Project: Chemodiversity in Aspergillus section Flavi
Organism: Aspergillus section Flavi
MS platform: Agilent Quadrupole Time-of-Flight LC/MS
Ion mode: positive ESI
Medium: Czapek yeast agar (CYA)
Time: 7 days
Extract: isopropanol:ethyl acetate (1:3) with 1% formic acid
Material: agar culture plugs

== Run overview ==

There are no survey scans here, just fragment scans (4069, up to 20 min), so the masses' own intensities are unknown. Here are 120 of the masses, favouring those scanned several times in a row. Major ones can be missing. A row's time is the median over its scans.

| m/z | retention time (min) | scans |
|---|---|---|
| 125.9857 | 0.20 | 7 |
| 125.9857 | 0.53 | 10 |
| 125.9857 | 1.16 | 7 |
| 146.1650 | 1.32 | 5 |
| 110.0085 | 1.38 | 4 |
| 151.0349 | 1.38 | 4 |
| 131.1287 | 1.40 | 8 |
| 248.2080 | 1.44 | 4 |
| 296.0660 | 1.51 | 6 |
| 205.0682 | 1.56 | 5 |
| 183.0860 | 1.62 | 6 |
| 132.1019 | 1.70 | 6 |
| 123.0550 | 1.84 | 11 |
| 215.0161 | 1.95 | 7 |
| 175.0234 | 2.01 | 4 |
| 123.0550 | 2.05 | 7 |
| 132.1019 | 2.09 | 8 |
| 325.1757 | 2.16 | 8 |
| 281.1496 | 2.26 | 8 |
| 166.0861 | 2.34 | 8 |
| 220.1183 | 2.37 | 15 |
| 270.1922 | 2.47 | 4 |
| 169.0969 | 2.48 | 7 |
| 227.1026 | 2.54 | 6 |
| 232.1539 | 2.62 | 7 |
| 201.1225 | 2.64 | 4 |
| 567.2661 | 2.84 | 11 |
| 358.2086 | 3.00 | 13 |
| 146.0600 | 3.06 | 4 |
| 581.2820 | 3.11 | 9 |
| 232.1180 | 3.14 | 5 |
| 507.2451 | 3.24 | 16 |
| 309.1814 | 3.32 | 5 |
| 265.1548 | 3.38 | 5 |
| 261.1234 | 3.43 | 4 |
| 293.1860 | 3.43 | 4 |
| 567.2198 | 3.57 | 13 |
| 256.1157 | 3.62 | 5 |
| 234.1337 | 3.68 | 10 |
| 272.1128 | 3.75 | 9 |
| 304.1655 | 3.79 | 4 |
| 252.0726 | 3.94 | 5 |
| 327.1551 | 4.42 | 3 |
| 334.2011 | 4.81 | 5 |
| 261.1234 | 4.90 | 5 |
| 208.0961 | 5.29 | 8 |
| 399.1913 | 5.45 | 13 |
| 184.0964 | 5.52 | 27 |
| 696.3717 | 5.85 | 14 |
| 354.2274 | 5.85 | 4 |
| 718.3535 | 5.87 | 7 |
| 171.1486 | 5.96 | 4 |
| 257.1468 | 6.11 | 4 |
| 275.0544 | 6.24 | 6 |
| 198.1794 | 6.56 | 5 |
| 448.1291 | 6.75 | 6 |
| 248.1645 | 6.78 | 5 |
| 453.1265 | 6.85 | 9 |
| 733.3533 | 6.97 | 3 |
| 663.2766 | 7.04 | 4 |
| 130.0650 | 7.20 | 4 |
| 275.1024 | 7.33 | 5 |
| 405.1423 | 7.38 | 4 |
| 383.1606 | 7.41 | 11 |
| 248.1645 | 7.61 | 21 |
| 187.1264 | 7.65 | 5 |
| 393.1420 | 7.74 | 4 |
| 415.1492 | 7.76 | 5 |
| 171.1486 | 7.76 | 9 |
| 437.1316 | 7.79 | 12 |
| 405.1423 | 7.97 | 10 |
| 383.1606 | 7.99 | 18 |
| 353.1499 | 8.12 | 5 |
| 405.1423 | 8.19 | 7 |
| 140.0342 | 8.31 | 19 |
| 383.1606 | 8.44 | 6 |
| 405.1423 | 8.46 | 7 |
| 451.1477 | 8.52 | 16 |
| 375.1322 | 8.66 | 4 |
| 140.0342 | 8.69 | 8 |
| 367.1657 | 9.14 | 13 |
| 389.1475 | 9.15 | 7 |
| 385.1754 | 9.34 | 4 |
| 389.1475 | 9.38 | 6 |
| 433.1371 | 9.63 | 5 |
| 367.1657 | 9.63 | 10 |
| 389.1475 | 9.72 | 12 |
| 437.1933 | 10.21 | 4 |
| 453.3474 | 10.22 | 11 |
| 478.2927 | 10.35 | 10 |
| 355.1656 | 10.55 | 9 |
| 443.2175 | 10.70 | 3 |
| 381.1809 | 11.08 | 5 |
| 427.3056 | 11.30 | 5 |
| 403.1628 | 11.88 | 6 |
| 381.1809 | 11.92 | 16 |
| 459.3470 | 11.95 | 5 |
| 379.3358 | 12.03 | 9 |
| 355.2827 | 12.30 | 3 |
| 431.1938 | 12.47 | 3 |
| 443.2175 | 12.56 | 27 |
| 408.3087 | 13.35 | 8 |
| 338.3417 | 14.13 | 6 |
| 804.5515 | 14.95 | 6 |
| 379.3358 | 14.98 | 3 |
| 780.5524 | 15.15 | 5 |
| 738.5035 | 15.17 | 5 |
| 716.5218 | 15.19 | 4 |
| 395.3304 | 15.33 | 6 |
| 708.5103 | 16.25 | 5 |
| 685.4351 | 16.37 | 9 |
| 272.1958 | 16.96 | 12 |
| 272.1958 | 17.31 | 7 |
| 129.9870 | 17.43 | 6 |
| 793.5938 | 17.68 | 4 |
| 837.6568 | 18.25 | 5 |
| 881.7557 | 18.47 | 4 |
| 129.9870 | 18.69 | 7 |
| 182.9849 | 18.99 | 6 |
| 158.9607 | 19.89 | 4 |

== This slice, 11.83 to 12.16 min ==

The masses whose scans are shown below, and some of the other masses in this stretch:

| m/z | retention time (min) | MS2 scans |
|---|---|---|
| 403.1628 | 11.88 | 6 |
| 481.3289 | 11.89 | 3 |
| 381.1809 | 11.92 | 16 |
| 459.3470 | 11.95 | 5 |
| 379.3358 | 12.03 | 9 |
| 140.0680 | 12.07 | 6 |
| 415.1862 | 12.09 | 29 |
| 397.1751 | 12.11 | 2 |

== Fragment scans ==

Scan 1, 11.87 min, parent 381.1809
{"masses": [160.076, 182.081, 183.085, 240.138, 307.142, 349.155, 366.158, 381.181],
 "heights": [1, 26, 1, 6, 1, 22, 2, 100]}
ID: Likely formula C22H24N2O4 ([M+H]+, ion C22H25N2O4+). Confidence 0.72.
Annotated peaks:
- m/z 160.076 C10H10NO+
- m/z 182.081 C9H12NO3+ (loss of C13H13NO)
- m/z 240.138 C16H18NO+ (loss of C6H7NO3)
- m/z 307.142 C19H19N2O2+ (loss of C3H6O2)
- m/z 349.155 C21H21N2O3+ (loss of CH4O)
- m/z 381.181 precursor

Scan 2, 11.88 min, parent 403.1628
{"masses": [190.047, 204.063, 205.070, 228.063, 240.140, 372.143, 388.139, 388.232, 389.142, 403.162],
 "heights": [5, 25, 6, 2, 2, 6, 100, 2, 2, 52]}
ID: Appears at about the same time as scan 1, and the two masses fit one molecule, C22H24N2O4, as [M+H]+ there and [M+Na]+ here. The ion is then C22H24N2NaO4+.
Annotated peaks:
- m/z 190.047 C8H9NNaO3+
- m/z 204.063 C9H11NNaO3+ (loss of C13H13NO)
- m/z 388.139 C21H21N2NaO4+•
- m/z 403.162 precursor

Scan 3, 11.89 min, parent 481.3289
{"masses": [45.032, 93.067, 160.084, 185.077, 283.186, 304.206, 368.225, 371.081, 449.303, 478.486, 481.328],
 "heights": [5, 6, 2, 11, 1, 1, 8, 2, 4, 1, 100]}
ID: Likely formula C29H46O4 ([M+Na]+, ion C29H46NaO4+). Another ion of the same compound would help confirm this. Confidence 0.85.
Annotated peaks:
- m/z 185.077 C7H14NaO4+
- m/z 283.186 C14H28NaO4+ (loss of C15H18)
- m/z 449.303 C28H42NaO3+ (loss of CH4O)
- m/z 481.328 precursor

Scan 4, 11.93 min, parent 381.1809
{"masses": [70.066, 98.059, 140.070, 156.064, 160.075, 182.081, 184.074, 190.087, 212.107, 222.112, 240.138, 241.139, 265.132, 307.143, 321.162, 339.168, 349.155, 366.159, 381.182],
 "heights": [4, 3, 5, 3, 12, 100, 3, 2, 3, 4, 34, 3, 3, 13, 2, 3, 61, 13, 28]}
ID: Likely formula C22H24N2O4 ([M+H]+, ion C22H25N2O4+). Confidence 0.71.
Annotated peaks:
- m/z 70.066 C4H8N+
- m/z 140.070 C7H10NO2+
- m/z 160.075 C10H10NO+
- m/z 182.081 C9H12NO3+ (loss of C13H13NO)
- m/z 240.138 C16H18NO+ (loss of C6H7NO3)
- m/z 307.143 C19H19N2O2+ (loss of C3H6O2)
- m/z 381.182 precursor

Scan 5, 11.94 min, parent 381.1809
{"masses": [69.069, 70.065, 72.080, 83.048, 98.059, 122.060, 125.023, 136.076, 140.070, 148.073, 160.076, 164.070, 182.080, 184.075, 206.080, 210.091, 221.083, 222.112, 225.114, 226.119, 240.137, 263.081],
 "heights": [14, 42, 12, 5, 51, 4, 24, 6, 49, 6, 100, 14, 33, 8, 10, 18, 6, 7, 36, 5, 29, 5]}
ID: Likely formula C22H24N2O4 ([M+H]+, ion C22H25N2O4+). Confidence 0.72.
Annotated peaks:
- m/z 69.069 C5H9+
- m/z 70.065 C4H8N+
- m/z 72.080 C4H10N+
- m/z 83.048 C5H7O+
- m/z 98.059 C5H8NO+
- m/z 122.060 C7H8NO+
- m/z 125.023 C6H5O3+
- m/z 136.076 C8H10NO+
- m/z 140.070 C7H10NO2+
- m/z 160.076 C10H10NO+
- m/z 164.070 C9H10NO2+
- m/z 182.080 C9H12NO3+ (loss of C13H13NO)
- m/z 184.075 C12H10NO+ (loss of C10H15NO3)
- m/z 206.080 C11H12NO3+ (loss of C11H13NO)
- m/z 210.091 C14H12NO+ (loss of C8H13NO3)
- m/z 222.112 C12H16NO3+ (loss of C10H9NO)
- m/z 225.114 C15H15NO+•
- m/z 240.137 C16H18NO+ (loss of C6H7NO3)
- m/z 263.081 C16H11N2O2+ (loss of C6H14O2)

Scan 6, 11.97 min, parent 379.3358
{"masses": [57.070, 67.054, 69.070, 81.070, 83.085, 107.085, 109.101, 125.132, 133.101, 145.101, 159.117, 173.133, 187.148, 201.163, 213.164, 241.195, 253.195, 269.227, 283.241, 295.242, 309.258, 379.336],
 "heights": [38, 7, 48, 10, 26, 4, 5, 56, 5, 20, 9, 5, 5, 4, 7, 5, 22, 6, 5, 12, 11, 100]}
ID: Composition C28H43+; not identified further. Confidence 1.00. Class: Steroids and steroid derivatives.
Annotated peaks:
- m/z 57.070 C4H9+
- m/z 67.054 C5H7+
- m/z 69.070 C5H9+
- m/z 81.070 C6H9+
- m/z 83.085 C6H11+
- m/z 107.085 C8H11+
- m/z 109.101 C8H13+
- m/z 125.132 C9H17+
- m/z 133.101 C10H13+
- m/z 145.101 C11H13+
- m/z 159.117 C12H15+
- m/z 187.148 C14H19+ (loss of C14H24)
- m/z 201.163 C15H21+ (loss of C13H22)
- m/z 241.195 C18H25+ (loss of C10H18)
- m/z 253.195 C19H25+ (loss of C9H18)
- m/z 283.241 C21H31+ (loss of C7H12)
- m/z 295.242 C22H31+ (loss of C6H12)
- m/z 309.258 C23H33+ (loss of C5H10)
- m/z 379.336 precursor
Chance of each structure:
- Ergosterol, CC(C)C(C)C=CC(C)C1CCC2C3=CC=C4CC(O)CCC4(C)C3CCC21C as [M+H-H2O]+ 0.26
- CC(C)C(C)C=CC(C)C1CCC2C3C(O)C=C4CC(O)CCC4(C)C3CCC12C as [M+H-2H2O]+ 0.08
- CC1=C(C=CC2=CCCC3(C)C2CCC3C(C)C=CC(C)C(C)C)CC(O)CC1 as [M+H-H2O]+ 0.04
- ergosta-7,22-diene-3beta,6beta-diol, CC(C)C(C)C=CC(C)C1CCC2C3=CC(O)C4CC(O)CCC4(C)C3CCC21C as [M+H-2H2O]+ 0.03
- something else 0.59

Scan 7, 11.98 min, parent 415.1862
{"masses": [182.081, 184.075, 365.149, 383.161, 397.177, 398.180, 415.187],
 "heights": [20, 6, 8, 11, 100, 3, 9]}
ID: Likely formula C22H26N2O6 ([M+H]+, ion C22H27N2O6+).

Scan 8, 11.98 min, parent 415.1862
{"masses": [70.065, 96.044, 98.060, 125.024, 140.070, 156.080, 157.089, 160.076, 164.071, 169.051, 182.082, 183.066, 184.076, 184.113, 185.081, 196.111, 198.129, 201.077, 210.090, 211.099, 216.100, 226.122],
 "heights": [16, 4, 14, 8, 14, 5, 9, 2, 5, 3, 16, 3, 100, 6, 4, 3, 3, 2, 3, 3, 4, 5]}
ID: Fragments with one fitting formula: 125.024 C6H5O3+, 98.060 C5H8NO+, 70.065 C4H8N+. Often a marker: 70.065 (proline immonium); isomers are possible.

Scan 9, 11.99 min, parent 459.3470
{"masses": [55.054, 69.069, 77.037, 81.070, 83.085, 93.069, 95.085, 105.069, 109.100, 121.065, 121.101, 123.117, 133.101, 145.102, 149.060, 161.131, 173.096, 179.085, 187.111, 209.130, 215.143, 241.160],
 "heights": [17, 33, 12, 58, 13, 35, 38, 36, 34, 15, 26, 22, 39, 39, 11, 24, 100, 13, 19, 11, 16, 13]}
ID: Elutes with scan 3, and the two masses fit one molecule, C29H46O4, as [M+Na]+ there and [M+H]+ here. That would make the ion C29H47O4+.
Annotated peaks:
- m/z 55.054 C4H7+
- m/z 69.069 C5H9+
- m/z 81.070 C6H9+
- m/z 83.085 C6H11+
- m/z 93.069 C7H9+
- m/z 95.085 C7H11+
- m/z 105.069 C8H9+
- m/z 121.065 C8H9O+
- m/z 121.101 C9H13+
- m/z 123.117 C9H15+
- m/z 133.101 C10H13+
- m/z 145.102 C11H13+
- m/z 149.060 C9H9O2+
- m/z 173.096 C12H13O+
- m/z 179.085 C14H11+
- m/z 187.111 C13H15O+
- m/z 215.143 C15H19O+

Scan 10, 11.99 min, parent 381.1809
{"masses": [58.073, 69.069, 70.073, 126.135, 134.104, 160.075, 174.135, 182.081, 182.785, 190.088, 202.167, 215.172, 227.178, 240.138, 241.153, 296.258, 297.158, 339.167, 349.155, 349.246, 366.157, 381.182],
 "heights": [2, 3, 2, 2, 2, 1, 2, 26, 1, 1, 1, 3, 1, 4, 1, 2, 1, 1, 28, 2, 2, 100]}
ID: Composition C22H25N2O4+; not identified further. Confidence 0.98.
Annotated peaks:
- m/z 69.069 C5H9+
- m/z 160.075 C10H10NO+
- m/z 182.081 C9H12NO3+ (loss of C13H13NO)
- m/z 240.138 C16H18NO+ (loss of C6H7NO3)
- m/z 297.158 C18H21N2O2+ (loss of C4H4O2)
- m/z 381.182 precursor

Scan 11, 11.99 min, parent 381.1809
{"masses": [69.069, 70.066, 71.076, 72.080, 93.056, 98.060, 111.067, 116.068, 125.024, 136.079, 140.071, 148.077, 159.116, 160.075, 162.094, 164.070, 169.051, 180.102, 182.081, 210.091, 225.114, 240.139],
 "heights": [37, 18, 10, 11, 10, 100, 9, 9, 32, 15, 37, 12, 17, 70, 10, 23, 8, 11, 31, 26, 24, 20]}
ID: Tentative composition C22H25N2O4+. Confidence 0.74.
Annotated peaks:
- m/z 69.069 C5H9+
- m/z 72.080 C4H10N+
- m/z 98.060 C5H8NO+
- m/z 140.071 C7H10NO2+
- m/z 159.116 C12H15+
- m/z 160.075 C10H10NO+
- m/z 164.070 C9H10NO2+
- m/z 180.102 C10H14NO2+
- m/z 182.081 C9H12NO3+ (loss of C13H13NO)
- m/z 210.091 C14H12NO+ (loss of C8H13NO3)
- m/z 225.114 C15H15NO+•
- m/z 240.139 C16H18NO+ (loss of C6H7NO3)

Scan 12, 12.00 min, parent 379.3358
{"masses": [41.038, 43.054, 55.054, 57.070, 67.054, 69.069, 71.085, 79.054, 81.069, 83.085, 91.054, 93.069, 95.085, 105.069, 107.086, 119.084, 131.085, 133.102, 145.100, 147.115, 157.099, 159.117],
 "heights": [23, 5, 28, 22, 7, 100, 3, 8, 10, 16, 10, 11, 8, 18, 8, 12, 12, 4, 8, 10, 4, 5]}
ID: Composition C28H43+; not identified further. Confidence 0.98. Class: Steroids and steroid derivatives. A better scan would help confirm this.
Annotated peaks:
- m/z 41.038 C3H5+
- m/z 43.054 C3H7+
- m/z 55.054 C4H7+
- m/z 57.070 C4H9+
- m/z 67.054 C5H7+
- m/z 69.069 C5H9+
- m/z 79.054 C6H7+
- m/z 81.069 C6H9+
- m/z 83.085 C6H11+
- m/z 91.054 C7H7+
- m/z 93.069 C7H9+
- m/z 95.085 C7H11+
- m/z 105.069 C8H9+
- m/z 107.086 C8H11+
- m/z 119.084 C9H11+
- m/z 131.085 C10H11+
- m/z 145.100 C11H13+
- m/z 159.117 C12H15+
Chance of each structure:
- Ergosterol, CC(C)C(C)C=CC(C)C1CCC2C3=CC=C4CC(O)CCC4(C)C3CCC21C as [M+H-H2O]+ 0.23
- CC(C)C(C)C=CC(C)C1CCC2C3C(O)C=C4CC(O)CCC4(C)C3CCC12C as [M+H-2H2O]+ 0.07
- CC1=C(C=CC2=CCCC3(C)C2CCC3C(C)C=CC(C)C(C)C)CC(O)CC1 as [M+H-H2O]+ 0.04
- ergosta-7,22-diene-3beta,6beta-diol, CC(C)C(C)C=CC(C)C1CCC2C3=CC(O)C4CC(O)CCC4(C)C3CCC21C as [M+H-2H2O]+ 0.03
- something else 0.63

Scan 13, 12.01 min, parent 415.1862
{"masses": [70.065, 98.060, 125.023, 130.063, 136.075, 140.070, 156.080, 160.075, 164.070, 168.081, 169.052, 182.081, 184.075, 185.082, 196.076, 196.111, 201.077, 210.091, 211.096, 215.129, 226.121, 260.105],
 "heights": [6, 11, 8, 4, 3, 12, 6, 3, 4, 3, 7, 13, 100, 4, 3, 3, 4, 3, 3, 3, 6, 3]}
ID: Fragments with one fitting formula: 156.080 C11H10N+, 140.070 C7H10NO2+, 98.060 C5H8NO+, 70.065 C4H8N+.

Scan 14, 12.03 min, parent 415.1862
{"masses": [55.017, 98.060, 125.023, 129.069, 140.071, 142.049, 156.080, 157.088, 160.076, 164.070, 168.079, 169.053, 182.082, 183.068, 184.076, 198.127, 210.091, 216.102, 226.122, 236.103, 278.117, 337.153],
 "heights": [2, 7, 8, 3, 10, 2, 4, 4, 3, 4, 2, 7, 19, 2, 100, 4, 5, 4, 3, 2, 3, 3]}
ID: Fragments with one fitting formula: 140.071 C7H10NO2+, 125.023 C6H5O3+, 98.060 C5H8NO+.

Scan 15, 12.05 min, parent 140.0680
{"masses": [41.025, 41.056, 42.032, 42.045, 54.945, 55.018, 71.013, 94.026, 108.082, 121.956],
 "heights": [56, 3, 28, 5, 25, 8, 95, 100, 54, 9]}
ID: Likely formula C5H11NO2 ([M+Na]+, ion C5H11NNaO2+). A better scan would help confirm this. Confidence 0.80.
Annotated peaks:
- m/z 55.018 C3H3O+
- m/z 71.013 C3H3O2+
- m/z 94.026 C3H5NNaO+ (loss of C2H6O)

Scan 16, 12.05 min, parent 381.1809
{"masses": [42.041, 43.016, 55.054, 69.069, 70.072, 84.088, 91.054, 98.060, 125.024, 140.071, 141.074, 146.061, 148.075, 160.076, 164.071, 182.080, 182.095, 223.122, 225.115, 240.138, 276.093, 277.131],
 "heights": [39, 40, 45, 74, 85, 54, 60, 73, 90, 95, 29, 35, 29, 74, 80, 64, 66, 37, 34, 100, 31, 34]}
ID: Tentative composition C22H25N2O4+. Confidence 0.57.
Annotated peaks:
- m/z 55.054 C4H7+
- m/z 69.069 C5H9+
- m/z 91.054 C7H7+
- m/z 98.060 C5H8NO+
- m/z 125.024 C6H5O3+
- m/z 140.071 C7H10NO2+
- m/z 148.075 C9H10NO+
- m/z 160.076 C10H10NO+
- m/z 164.071 C9H10NO2+
- m/z 182.080 C9H12NO3+ (loss of C13H13NO)
- m/z 182.095 C13H12N+ (loss of C9H13NO4)
- m/z 223.122 C15H15N2+ (loss of C7H10O4)
- m/z 240.138 C16H18NO+ (loss of C6H7NO3)
Chance of each structure for C22H24N2O4 [M+H]+:
- O=C1CCc2ccc(OCCCCOc3ccc4c(c3)NC(=O)CC4)cc2N1 0.19
- something else 0.81

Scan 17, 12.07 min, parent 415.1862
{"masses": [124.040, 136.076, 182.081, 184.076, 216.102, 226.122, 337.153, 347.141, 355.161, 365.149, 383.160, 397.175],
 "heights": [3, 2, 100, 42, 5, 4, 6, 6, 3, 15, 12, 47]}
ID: Mass differences fit H2O to 397.175, CH4O to 383.160.

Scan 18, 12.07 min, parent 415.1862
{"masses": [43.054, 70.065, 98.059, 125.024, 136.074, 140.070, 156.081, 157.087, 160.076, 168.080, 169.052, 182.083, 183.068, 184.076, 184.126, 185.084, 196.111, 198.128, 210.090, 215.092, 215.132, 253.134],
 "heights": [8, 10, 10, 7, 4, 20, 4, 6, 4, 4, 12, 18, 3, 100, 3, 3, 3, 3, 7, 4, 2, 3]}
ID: Fragments with one fitting formula: 140.070 C7H10NO2+, 70.065 C4H8N+, 43.054 C3H7+.

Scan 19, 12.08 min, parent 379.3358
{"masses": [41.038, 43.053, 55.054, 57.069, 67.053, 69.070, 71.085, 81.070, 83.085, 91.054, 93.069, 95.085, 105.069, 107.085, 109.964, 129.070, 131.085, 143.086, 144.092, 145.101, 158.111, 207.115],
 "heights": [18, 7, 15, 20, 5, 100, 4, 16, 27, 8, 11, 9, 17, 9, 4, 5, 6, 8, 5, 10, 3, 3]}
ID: Composition C28H43+; not identified further. Confidence 0.98. Class: Steroids and steroid derivatives. A better scan would help confirm this.
Annotated peaks:
- m/z 41.038 C3H5+
- m/z 43.053 C3H7+
- m/z 55.054 C4H7+
- m/z 57.069 C4H9+
- m/z 67.053 C5H7+
- m/z 69.070 C5H9+
- m/z 81.070 C6H9+
- m/z 83.085 C6H11+
- m/z 91.054 C7H7+
- m/z 93.069 C7H9+
- m/z 95.085 C7H11+
- m/z 105.069 C8H9+
- m/z 107.085 C8H11+
- m/z 129.070 C10H9+
- m/z 131.085 C10H11+
- m/z 143.086 C11H11+
- m/z 145.101 C11H13+
Chance of each structure:
- Ergosterol, CC(C)C(C)C=CC(C)C1CCC2C3=CC=C4CC(O)CCC4(C)C3CCC21C as [M+H-H2O]+ 0.23
- CC(C)C(C)C=CC(C)C1CCC2C3C(O)C=C4CC(O)CCC4(C)C3CCC12C as [M+H-2H2O]+ 0.07
- CC1=C(C=CC2=CCCC3(C)C2CCC3C(C)C=CC(C)C(C)C)CC(O)CC1 as [M+H-H2O]+ 0.04
- ergosta-7,22-diene-3beta,6beta-diol, CC(C)C(C)C=CC(C)C1CCC2C3=CC(O)C4CC(O)CCC4(C)C3CCC21C as [M+H-2H2O]+ 0.03
- something else 0.63

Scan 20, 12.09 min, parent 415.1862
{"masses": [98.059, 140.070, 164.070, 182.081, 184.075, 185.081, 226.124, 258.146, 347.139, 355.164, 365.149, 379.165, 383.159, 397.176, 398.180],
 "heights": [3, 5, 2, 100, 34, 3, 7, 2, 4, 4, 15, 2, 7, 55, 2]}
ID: Candidate ion formulas, none certain: C17H32N2NaO6S+, score 0.24. Mass differences fit H2O to 397.176.

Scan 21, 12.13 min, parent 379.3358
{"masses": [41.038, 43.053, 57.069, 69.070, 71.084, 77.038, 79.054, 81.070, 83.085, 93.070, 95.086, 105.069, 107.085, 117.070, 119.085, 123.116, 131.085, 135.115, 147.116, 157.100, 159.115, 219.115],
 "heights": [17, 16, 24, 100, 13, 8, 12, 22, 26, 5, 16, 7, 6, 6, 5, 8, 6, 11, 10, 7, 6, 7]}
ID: Composition C28H43+; not identified further. Confidence 0.98. Class: Steroids and steroid derivatives. A better scan would help confirm this.
Annotated peaks:
- m/z 41.038 C3H5+
- m/z 43.053 C3H7+
- m/z 57.069 C4H9+
- m/z 69.070 C5H9+
- m/z 77.038 C6H5+
- m/z 79.054 C6H7+
- m/z 81.070 C6H9+
- m/z 83.085 C6H11+
- m/z 93.070 C7H9+
- m/z 95.086 C7H11+
- m/z 105.069 C8H9+
- m/z 107.085 C8H11+
- m/z 117.070 C9H9+
- m/z 119.085 C9H11+
- m/z 123.116 C9H15+
- m/z 131.085 C10H11+
- m/z 135.115 C10H15+
- m/z 147.116 C11H15+
- m/z 157.100 C12H13+
Chance of each structure:
- Ergosterol, CC(C)C(C)C=CC(C)C1CCC2C3=CC=C4CC(O)CCC4(C)C3CCC21C as [M+H-H2O]+ 0.23
- CC(C)C(C)C=CC(C)C1CCC2C3C(O)C=C4CC(O)CCC4(C)C3CCC12C as [M+H-2H2O]+ 0.07
- CC1=C(C=CC2=CCCC3(C)C2CCC3C(C)C=CC(C)C(C)C)CC(O)CC1 as [M+H-H2O]+ 0.04
- ergosta-7,22-diene-3beta,6beta-diol, CC(C)C(C)C=CC(C)C1CCC2C3=CC(O)C4CC(O)CCC4(C)C3CCC21C as [M+H-2H2O]+ 0.03
- something else 0.63

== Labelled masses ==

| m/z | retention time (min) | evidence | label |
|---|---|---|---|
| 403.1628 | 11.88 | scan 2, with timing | probably [M+Na]+ of the molecule that gives 381.1809 (C22H24N2O4) |
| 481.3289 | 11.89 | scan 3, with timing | probably [M+Na]+ of the molecule that gives 459.3470 (C29H46O4) |
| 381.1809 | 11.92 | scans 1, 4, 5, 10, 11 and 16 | probably C22H24N2O4 [M+H]+ |
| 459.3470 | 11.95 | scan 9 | probably C29H46O4 [M+H]+ |
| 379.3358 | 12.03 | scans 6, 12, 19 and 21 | C28H43+ |
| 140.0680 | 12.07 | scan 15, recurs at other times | probably C5H11NO2 [M+Na]+ (perhaps background, or a peak's tail) |
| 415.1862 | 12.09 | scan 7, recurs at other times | probably C22H26N2O6 [M+H]+ (perhaps background, or a peak's tail) |
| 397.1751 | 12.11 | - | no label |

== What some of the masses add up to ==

- At 11.92 min, 2 masses probably come from one molecule, C22H24N2O4: 381.1809 [M+H]+ and 403.1628 [M+Na]+.
- At 11.95 min, 2 masses probably come from one molecule, C29H46O4: 459.3470 [M+H]+ and 481.3289 [M+Na]+.